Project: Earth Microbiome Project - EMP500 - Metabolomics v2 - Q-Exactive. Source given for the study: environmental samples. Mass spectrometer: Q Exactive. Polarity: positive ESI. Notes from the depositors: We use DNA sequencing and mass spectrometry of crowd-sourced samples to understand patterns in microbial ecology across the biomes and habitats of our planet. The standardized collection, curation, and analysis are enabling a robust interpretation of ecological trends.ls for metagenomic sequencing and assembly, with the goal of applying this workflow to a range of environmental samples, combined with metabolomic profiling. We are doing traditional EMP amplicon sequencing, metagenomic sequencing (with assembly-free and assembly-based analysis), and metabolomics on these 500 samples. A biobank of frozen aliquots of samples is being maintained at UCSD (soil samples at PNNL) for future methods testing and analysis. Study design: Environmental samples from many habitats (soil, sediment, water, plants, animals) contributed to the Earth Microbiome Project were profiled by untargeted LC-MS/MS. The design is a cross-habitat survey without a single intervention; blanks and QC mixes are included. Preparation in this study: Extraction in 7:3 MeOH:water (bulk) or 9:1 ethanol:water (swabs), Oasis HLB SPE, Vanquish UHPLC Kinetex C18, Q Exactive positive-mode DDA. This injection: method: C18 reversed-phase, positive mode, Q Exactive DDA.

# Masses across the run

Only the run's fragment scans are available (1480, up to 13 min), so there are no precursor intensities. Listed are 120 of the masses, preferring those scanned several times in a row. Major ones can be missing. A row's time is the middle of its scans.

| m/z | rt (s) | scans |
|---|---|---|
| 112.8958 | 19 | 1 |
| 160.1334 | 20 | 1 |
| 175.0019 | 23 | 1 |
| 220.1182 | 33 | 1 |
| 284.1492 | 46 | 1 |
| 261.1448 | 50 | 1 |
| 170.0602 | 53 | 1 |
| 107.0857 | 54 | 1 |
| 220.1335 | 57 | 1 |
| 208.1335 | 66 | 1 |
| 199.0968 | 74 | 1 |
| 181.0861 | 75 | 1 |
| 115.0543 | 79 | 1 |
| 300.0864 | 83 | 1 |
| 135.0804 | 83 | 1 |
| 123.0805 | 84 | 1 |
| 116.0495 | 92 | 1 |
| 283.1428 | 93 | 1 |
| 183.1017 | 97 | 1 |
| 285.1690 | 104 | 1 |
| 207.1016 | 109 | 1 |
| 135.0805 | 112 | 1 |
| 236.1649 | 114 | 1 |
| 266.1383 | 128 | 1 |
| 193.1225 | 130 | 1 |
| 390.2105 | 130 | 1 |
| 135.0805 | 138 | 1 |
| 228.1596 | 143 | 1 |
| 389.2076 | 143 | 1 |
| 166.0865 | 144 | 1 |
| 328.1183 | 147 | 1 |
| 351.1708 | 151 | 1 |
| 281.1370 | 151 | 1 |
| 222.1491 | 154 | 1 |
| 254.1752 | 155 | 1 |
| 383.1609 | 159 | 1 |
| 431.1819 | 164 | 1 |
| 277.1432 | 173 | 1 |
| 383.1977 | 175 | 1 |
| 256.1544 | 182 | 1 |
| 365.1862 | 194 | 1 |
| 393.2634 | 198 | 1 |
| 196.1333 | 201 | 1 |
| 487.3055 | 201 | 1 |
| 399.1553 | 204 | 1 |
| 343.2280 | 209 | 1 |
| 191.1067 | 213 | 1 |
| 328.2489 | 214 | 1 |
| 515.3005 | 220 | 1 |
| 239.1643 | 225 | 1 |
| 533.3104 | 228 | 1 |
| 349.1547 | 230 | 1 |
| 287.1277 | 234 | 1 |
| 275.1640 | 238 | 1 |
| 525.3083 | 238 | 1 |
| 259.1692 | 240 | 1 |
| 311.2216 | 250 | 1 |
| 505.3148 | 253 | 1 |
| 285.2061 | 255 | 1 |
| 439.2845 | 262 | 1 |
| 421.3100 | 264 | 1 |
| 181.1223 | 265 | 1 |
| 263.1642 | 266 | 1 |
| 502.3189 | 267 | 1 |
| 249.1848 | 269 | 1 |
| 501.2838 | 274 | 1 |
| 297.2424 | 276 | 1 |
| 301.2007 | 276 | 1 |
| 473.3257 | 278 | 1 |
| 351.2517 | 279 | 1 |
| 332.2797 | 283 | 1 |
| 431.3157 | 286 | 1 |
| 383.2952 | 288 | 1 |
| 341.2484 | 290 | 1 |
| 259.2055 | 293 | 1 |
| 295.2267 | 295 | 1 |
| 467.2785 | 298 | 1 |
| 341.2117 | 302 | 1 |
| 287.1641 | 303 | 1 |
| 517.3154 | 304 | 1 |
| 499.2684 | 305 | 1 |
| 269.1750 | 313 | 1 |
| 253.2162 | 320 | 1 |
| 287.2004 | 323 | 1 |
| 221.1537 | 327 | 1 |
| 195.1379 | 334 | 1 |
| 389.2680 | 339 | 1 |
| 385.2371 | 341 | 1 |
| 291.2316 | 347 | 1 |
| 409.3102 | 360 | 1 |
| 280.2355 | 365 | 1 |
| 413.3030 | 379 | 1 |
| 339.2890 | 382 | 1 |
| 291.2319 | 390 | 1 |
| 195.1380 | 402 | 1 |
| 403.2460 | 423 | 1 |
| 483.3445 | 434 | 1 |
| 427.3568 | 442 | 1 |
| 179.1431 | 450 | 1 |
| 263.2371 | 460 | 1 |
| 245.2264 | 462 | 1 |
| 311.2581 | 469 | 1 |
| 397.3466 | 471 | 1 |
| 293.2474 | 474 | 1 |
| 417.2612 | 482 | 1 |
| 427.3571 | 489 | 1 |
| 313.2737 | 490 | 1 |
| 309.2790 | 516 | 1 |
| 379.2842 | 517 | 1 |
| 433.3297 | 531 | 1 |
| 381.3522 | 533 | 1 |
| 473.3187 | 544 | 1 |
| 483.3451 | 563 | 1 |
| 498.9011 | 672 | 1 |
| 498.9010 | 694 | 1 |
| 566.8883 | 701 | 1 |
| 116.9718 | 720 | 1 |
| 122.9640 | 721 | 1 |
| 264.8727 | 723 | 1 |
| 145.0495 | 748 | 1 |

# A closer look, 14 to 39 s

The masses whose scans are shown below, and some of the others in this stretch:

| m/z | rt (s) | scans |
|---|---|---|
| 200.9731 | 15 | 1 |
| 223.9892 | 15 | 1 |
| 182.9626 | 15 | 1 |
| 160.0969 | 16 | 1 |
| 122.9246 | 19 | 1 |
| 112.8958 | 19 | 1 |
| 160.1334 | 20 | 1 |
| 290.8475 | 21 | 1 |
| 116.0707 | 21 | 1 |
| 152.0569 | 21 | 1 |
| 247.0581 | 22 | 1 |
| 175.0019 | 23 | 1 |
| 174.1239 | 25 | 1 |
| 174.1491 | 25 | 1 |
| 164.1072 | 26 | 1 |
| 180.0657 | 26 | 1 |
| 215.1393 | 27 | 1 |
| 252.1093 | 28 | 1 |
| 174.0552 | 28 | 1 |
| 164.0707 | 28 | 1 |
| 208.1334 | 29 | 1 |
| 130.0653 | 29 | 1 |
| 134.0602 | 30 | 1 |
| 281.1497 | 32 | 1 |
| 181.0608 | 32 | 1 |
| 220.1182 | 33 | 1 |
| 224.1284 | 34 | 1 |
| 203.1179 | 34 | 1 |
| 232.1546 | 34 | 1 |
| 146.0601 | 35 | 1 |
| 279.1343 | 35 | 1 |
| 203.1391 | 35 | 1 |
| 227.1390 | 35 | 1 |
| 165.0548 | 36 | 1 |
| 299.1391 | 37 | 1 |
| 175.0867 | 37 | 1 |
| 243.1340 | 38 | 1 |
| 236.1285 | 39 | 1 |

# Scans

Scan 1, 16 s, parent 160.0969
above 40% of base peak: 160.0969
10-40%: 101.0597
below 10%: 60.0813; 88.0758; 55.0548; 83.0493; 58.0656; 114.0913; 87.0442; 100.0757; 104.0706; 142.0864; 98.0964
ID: C7H14NO3+; most likely C7H13NO3 as [M+H]+. No structure assigned.
Peaks: 55.0548 C4H7+; 58.0656 C3H8N+; 60.0813 C3H10N+; 83.0493 C5H7O+ (C2H7NO2 lost); 87.0442 C4H7O2+ (C3H7NO lost); 88.0758 C4H10NO+ (C3H4O2 lost); 98.0964 C6H12N+ (CH2O3 lost); 100.0757 C5H10NO+ (C2H4O2 lost); 101.0597 C5H9O2+ (C2H5NO lost); 104.0706 C4H10NO2+ (C3H4O lost); 114.0913 C6H12NO+ (CH2O2 lost); 142.0864 C7H12NO2+ (H2O lost); 160.0969 C7H14NO3+ precursor
Structure candidates for C7H13NO3 [M+H]+, most likely first: C2:0 N-Acyl 5-aminovaleric acid, CC(=O)NCCCCC(=O)O 0.29; something else 0.71

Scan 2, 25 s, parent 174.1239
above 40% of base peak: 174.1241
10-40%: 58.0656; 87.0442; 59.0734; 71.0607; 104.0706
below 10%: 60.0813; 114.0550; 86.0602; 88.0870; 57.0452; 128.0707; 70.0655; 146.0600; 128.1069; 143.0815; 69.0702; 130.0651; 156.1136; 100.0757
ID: C7H16N3O2+; most likely C7H15N3O2 as [M+H]+. No structure assigned.
Peaks: 57.0452 C2H5N2+; 58.0656 C3H8N+; 60.0813 C3H10N+; 69.0702 C5H9+; 70.0655 C4H8N+; 71.0607 C3H7N2+; 86.0602 C4H8NO+ (C3H8N2O lost); 87.0442 C4H7O2+ (C3H9N3 lost); 88.0870 C3H10N3+ (C4H6O2 lost); 100.0757 C5H10NO+ (C2H6N2O lost); 104.0706 C4H10NO2+ (C3H6N2 lost); 114.0550 C5H8NO2+ (C2H8N2 lost); 128.0707 C6H10NO2+ (CH6N2 lost); 143.0815 C6H11N2O2+ (CH5N lost); 156.1136 C7H14N3O+ (H2O lost); 174.1241 C7H16N3O2+ precursor

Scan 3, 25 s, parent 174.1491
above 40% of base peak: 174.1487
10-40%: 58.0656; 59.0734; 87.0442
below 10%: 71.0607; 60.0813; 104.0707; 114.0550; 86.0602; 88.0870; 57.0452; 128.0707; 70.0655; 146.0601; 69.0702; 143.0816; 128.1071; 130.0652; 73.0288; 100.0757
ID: Composition C9H20NO2+; not identified further.
Peaks: 58.0656 C3H8N+; 60.0813 C3H10N+; 69.0702 C5H9+; 70.0655 C4H8N+; 86.0602 C4H8NO+ (C5H12O lost); 87.0442 C4H7O2+ (C5H13N lost); 104.0707 C4H10NO2+ (C5H10 lost); 128.1071 C7H14NO+ (C2H6O lost); 174.1487 C9H20NO2+ precursor

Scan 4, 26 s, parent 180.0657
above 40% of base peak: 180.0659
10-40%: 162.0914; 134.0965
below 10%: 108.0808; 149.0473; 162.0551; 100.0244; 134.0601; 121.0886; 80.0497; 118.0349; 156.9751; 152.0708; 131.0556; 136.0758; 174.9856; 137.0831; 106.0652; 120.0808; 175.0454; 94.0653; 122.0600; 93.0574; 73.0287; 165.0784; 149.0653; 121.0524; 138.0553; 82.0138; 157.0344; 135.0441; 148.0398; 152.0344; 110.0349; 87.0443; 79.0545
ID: C9H10NO3+; most likely C9H9NO3 as [M+H]+. No structure assigned.

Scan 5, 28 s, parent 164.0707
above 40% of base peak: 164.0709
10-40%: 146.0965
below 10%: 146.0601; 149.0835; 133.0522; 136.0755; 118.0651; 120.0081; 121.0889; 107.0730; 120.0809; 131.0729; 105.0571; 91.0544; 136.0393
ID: C9H10NO2+; most likely C9H9NO2 as [M+H]+. No structure assigned.
Peaks: 91.0544 C7H7+ (C2H3NO2 lost); 105.0571 C7H7N+•; 107.0730 C7H9N+•; 118.0651 C8H8N+ (CH2O2 lost); 120.0809 C8H10N+ (CO2 lost); 133.0522 C8H7NO+•; 136.0393 C7H6NO2+ (C2H4 lost); 136.0755 C8H10NO+ (CO lost); 146.0601 C9H8NO+ (H2O lost); 164.0709 C9H10NO2+ precursor

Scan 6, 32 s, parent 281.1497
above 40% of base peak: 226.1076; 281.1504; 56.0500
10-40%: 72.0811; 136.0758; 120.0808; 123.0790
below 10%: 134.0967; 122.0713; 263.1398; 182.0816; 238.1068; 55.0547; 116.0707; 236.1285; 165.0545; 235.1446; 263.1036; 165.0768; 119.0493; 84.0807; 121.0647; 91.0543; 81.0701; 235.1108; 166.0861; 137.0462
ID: C14H21N2O4+; most likely C14H20N2O4 as [M+H]+. No structure assigned.
Peaks: 56.0500 C3H6N+; 72.0811 C4H10N+; 120.0808 C8H10N+; 134.0967 C9H12N+; 136.0758 C8H10NO+; 182.0816 C9H12NO3+ (C5H9NO lost); 226.1076 C11H16NO4+ (C3H5N lost); 263.1398 C14H19N2O3+ (H2O lost); 281.1504 C14H21N2O4+ precursor
Structure candidates for C14H20N2O4 [M+H]+, most likely first: Val-Tyr, CC(C)C(N)C(=O)NC(Cc1ccc(O)cc1)C(=O)O 0.25; 2-(5-aminopentanoylamino)-3-(4-hydroxyphenyl)propanoic acid, NCCCCC(=O)NC(Cc1ccc(O)cc1)C(=O)O 0.13; Tyrosyl-Valine, CC(C)C(NC(=O)C(N)Cc1ccc(O)cc1)C(=O)O 0.03; something else 0.59

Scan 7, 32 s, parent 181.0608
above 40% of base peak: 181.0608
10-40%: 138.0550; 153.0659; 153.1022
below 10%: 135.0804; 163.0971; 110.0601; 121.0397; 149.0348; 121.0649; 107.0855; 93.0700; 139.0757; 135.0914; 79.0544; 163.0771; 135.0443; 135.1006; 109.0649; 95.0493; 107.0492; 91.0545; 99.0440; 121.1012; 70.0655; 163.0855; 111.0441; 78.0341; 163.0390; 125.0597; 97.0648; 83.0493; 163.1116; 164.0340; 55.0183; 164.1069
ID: Composition C8H9N2O3+; not identified further.
Peaks: 78.0341 C5H4N+; 79.0544 C6H7+; 83.0493 C5H7O+ (C3H2N2O2 lost); 91.0545 C7H7+ (CH2N2O3 lost); 93.0700 C7H9+ (CN2O3 lost); 95.0493 C6H7O+ (C2H2N2O2 lost); 97.0648 C6H9O+ (C2N2O2 lost); 99.0440 C5H7O2+ (C3H2N2O lost); 107.0492 C7H7O+ (CH2N2O2 lost); 109.0649 C7H9O+ (CN2O2 lost); 110.0601 C6H8NO+ (C2HNO2 lost); 111.0441 C6H7O2+ (C2H2N2O lost); 121.0397 C6H5N2O+ (C2H4O2 lost); 125.0597 C7H9O2+ (CN2O lost); 138.0550 C7H8NO2+ (HNCO lost); 149.0348 C7H5N2O2+ (CH4O lost); 153.0659 C7H9N2O2+ (CO lost); 164.0340 C8H6NO3+ (NH3 lost); 181.0608 C8H9N2O3+ precursor

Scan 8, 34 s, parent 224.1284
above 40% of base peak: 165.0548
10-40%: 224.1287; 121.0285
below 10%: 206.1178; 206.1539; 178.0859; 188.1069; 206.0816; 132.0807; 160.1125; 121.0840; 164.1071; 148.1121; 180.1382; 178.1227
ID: Composition C12H18NO3+; not identified further.
Peaks: 121.0285 C7H5O2+; 165.0548 C9H9O3+ (C3H9N lost); 206.1178 C12H16NO2+ (H2O lost); 224.1287 C12H18NO3+ precursor

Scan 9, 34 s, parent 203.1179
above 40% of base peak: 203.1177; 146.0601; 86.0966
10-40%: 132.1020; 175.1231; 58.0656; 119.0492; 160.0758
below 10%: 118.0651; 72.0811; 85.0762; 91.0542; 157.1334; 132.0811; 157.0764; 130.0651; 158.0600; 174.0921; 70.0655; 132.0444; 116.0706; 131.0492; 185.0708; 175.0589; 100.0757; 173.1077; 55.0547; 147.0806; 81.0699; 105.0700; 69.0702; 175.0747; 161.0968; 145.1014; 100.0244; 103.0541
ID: Tentative composition C12H15N2O+.
Peaks: 58.0656 C3H8N+; 72.0811 C4H10N+; 85.0762 C4H9N2+; 91.0542 C7H7+; 118.0651 C8H8N+ (C4H7NO lost); 119.0492 C8H7O+ (C4H8N2 lost); 130.0651 C9H8N+ (C3H7NO lost); 132.0811 C9H10N+ (C3H5NO lost); 146.0601 C9H8NO+ (C3H7N lost); 157.0764 C10H9N2+ (C2H6O lost); 158.0600 C10H8NO+ (C2H7N lost); 160.0758 C10H10NO+ (C2H5N lost); 174.0921 C11H12NO+ (CH3N lost); 175.1231 C11H15N2+ (CO lost); 203.1177 C12H15N2O+ precursor

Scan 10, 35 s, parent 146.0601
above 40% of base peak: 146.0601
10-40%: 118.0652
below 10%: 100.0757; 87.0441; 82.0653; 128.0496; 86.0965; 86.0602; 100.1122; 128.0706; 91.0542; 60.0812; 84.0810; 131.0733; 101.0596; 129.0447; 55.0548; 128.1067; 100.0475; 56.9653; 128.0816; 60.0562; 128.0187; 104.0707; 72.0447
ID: Composition C9H8NO+; not identified further.

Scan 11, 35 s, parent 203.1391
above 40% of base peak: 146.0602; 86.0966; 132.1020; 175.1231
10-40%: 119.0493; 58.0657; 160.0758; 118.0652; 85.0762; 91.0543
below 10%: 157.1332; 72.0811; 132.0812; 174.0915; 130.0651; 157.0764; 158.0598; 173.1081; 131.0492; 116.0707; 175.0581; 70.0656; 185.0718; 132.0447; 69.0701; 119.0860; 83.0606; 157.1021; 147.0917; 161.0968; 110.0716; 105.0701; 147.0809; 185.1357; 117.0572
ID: C9H19N2O3+; most likely C9H18N2O3 as [M+H]+. No structure assigned.
Peaks: 58.0657 C3H8N+; 72.0811 C4H10N+; 85.0762 C4H9N2+; 86.0966 C5H12N+; 91.0543 C7H7+; 118.0652 C8H8N+; 132.0812 C9H10N+; 132.1020 C6H14NO2+ (C3H5NO lost); 157.1332 C8H17N2O+ (CH2O2 lost)
Structure candidates for C9H18N2O3 [M+H]+, most likely first: Ala-Leu, CC(C)CC(NC(=O)C(C)N)C(=O)O 0.36; Ala-Ile, CCC(C)C(NC(=O)C(C)N)C(=O)O 0.20; something else 0.44

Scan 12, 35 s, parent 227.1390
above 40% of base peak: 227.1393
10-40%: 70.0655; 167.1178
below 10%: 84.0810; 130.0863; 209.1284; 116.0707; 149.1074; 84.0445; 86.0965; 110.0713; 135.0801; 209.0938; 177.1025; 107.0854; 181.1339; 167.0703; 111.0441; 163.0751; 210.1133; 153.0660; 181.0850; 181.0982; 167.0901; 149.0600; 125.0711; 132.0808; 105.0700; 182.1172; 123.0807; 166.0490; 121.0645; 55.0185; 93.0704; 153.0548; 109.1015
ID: C11H19N2O3+; most likely C11H18N2O3 as [M+H]+. No structure assigned.
Peaks: 55.0185 C3H3O+; 70.0655 C4H8N+; 84.0445 C4H6NO+; 84.0810 C5H10N+; 86.0965 C5H12N+; 93.0704 C7H9+; 105.0700 C8H9+; 107.0854 C8H11+; 109.1015 C8H13+; 111.0441 C6H7O2+; 116.0707 C5H10NO2+; 121.0645 C8H9O+; 125.0711 C6H9N2O+; 130.0863 C6H12NO2+ (C5H7NO lost); 132.0808 C9H10N+; 149.0600 C9H9O2+; 149.1074 C9H13N2+ (C2H6O3 lost); 153.0548 C8H9O3+ (C3H10N2 lost); 153.0660 C7H9N2O2+ (C4H10O lost); 163.0751 C10H11O2+; 167.0703 C9H11O3+ (C2H8N2 lost); 167.1178 C9H15N2O+ (C2H4O2 lost); 177.1025 C10H13N2O+; 181.0982 C9H13N2O2+ (C2H6O lost); 181.1339 C10H17N2O+ (CH2O2 lost); 182.1172 C10H16NO2+ (CH3NO lost); 209.1284 C11H17N2O2+ (H2O lost); 210.1133 C11H16NO3+ (NH3 lost); 227.1393 C11H19N2O3+ precursor

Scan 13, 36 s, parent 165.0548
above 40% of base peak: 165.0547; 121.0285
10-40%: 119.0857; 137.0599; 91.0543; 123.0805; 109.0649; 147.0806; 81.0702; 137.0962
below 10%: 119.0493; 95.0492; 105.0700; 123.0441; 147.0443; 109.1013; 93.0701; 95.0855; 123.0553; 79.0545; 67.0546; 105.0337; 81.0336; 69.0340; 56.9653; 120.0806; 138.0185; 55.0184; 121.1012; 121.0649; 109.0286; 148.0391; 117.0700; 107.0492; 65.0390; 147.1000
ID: Composition C9H9O3+; not identified further.
Peaks: 55.0184 C3H3O+; 67.0546 C5H7+ (C4H2O3 lost); 69.0340 C4H5O+ (C5H4O2 lost); 79.0545 C6H7+ (C3H2O3 lost); 81.0336 C5H5O+ (C4H4O2 lost); 81.0702 C6H9+ (C3O3 lost); 91.0543 C7H7+ (C2H2O3 lost); 93.0701 C7H9+ (C2O3 lost); 95.0492 C6H7O+ (C3H2O2 lost); 105.0337 C7H5O+ (C2H4O2 lost); 109.0286 C6H5O2+ (C3H4O lost); 109.0649 C7H9O+ (C2O2 lost); 119.0493 C8H7O+ (CH2O2 lost); 121.0285 C7H5O2+ (C2H4O lost); 121.0649 C8H9O+ (CO2 lost); 123.0441 C7H7O2+ (C2H2O lost); 137.0599 C8H9O2+ (CO lost); 147.0443 C9H7O2+ (H2O lost); 165.0547 C9H9O3+ precursor

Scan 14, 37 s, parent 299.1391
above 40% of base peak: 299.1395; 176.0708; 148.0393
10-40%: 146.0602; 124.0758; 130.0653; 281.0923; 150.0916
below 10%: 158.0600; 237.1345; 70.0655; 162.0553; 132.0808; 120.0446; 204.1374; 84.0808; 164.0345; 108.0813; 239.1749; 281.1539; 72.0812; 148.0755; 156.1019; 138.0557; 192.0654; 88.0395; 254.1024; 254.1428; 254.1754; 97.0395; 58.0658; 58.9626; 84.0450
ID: Candidate ion formulas, none certain: C17H19N2O3+, score 0.74. The first would be C17H18N2O3 as [M+H]+. If C17H19N2O3+: assigned ions: 176.0708 C10H10NO2+, 158.0600 C10H8NO+, 150.0916 C9H12NO+, 148.0393 C8H6NO2+, 146.0602 C9H8NO+, 130.0653 C9H8N+, 124.0758 C7H10NO+, 70.0655 C4H8N+.

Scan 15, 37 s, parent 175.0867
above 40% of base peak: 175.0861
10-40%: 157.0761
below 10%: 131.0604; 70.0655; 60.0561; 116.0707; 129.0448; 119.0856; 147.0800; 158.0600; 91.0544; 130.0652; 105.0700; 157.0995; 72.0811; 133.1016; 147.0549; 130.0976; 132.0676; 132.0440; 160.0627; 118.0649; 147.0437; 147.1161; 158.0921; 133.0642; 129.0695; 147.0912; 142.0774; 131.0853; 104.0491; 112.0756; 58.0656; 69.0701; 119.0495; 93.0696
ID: C10H11N2O+; most likely C10H10N2O as [M+H]+. No structure assigned.
Peaks: 70.0655 C4H8N+; 91.0544 C7H7+ (C3H4N2O lost); 93.0696 C7H9+ (C3H2N2O lost); 104.0491 C7H6N+ (C3H5NO lost); 105.0700 C8H9+ (C2H2N2O lost); 118.0649 C8H8N+ (C2H3NO lost); 119.0495 C8H7O+ (C2H4N2 lost); 119.0856 C9H11+ (CN2O lost); 129.0448 C8H5N2+ (C2H6O lost); 130.0652 C9H8N+ (CH3NO lost); 131.0604 C8H7N2+ (C2H4O lost); 132.0440 C8H6NO+ (C2H5N lost); 133.0642 C9H9O+ (CH2N2 lost); 147.0549 C8H7N2O+ (C2H4 lost); 147.0912 C9H11N2+ (CO lost); 157.0761 C10H9N2+ (H2O lost); 158.0600 C10H8NO+ (NH3 lost); 175.0861 C10H11N2O+ precursor

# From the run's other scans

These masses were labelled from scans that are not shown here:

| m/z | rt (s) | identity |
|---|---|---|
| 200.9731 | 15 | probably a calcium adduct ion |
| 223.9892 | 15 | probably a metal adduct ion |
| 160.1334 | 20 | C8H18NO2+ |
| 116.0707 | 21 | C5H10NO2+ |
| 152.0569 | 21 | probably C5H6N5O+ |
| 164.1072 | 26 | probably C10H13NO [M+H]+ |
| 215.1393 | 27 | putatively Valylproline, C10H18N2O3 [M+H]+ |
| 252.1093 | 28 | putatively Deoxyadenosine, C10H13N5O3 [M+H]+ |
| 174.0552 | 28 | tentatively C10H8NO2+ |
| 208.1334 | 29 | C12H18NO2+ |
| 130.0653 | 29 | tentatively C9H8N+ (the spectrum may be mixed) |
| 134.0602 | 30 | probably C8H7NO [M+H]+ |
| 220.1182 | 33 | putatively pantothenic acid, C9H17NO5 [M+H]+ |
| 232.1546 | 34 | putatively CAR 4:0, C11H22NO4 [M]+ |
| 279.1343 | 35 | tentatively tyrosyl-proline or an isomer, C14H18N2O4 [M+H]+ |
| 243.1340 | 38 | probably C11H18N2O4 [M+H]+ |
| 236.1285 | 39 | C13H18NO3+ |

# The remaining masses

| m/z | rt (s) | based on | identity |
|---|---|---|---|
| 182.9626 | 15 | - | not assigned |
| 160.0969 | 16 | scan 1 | probably C7H13NO3 [M+H]+ |
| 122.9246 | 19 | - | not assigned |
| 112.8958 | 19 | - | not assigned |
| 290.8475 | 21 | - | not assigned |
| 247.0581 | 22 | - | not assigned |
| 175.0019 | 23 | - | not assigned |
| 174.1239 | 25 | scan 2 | probably C7H15N3O2 [M+H]+ |
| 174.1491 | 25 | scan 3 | C9H20NO2+ |
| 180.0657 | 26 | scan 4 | probably C9H9NO3 [M+H]+ |
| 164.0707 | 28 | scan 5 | probably C9H9NO2 [M+H]+ |
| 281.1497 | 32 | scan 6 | probably C14H20N2O4 [M+H]+ |
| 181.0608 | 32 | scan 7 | C8H9N2O3+ |
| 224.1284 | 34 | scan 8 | C12H18NO3+ |
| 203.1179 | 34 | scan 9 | tentatively C12H15N2O+ |
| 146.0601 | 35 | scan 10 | probably C9H8NO+ |
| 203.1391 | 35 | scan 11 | probably C9H18N2O3 [M+H]+ |
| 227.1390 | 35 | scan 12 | probably C11H18N2O3 [M+H]+ |
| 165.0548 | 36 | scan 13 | C9H9O3+ |
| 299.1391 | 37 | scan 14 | not assigned |
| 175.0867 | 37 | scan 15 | probably C10H10N2O [M+H]+ |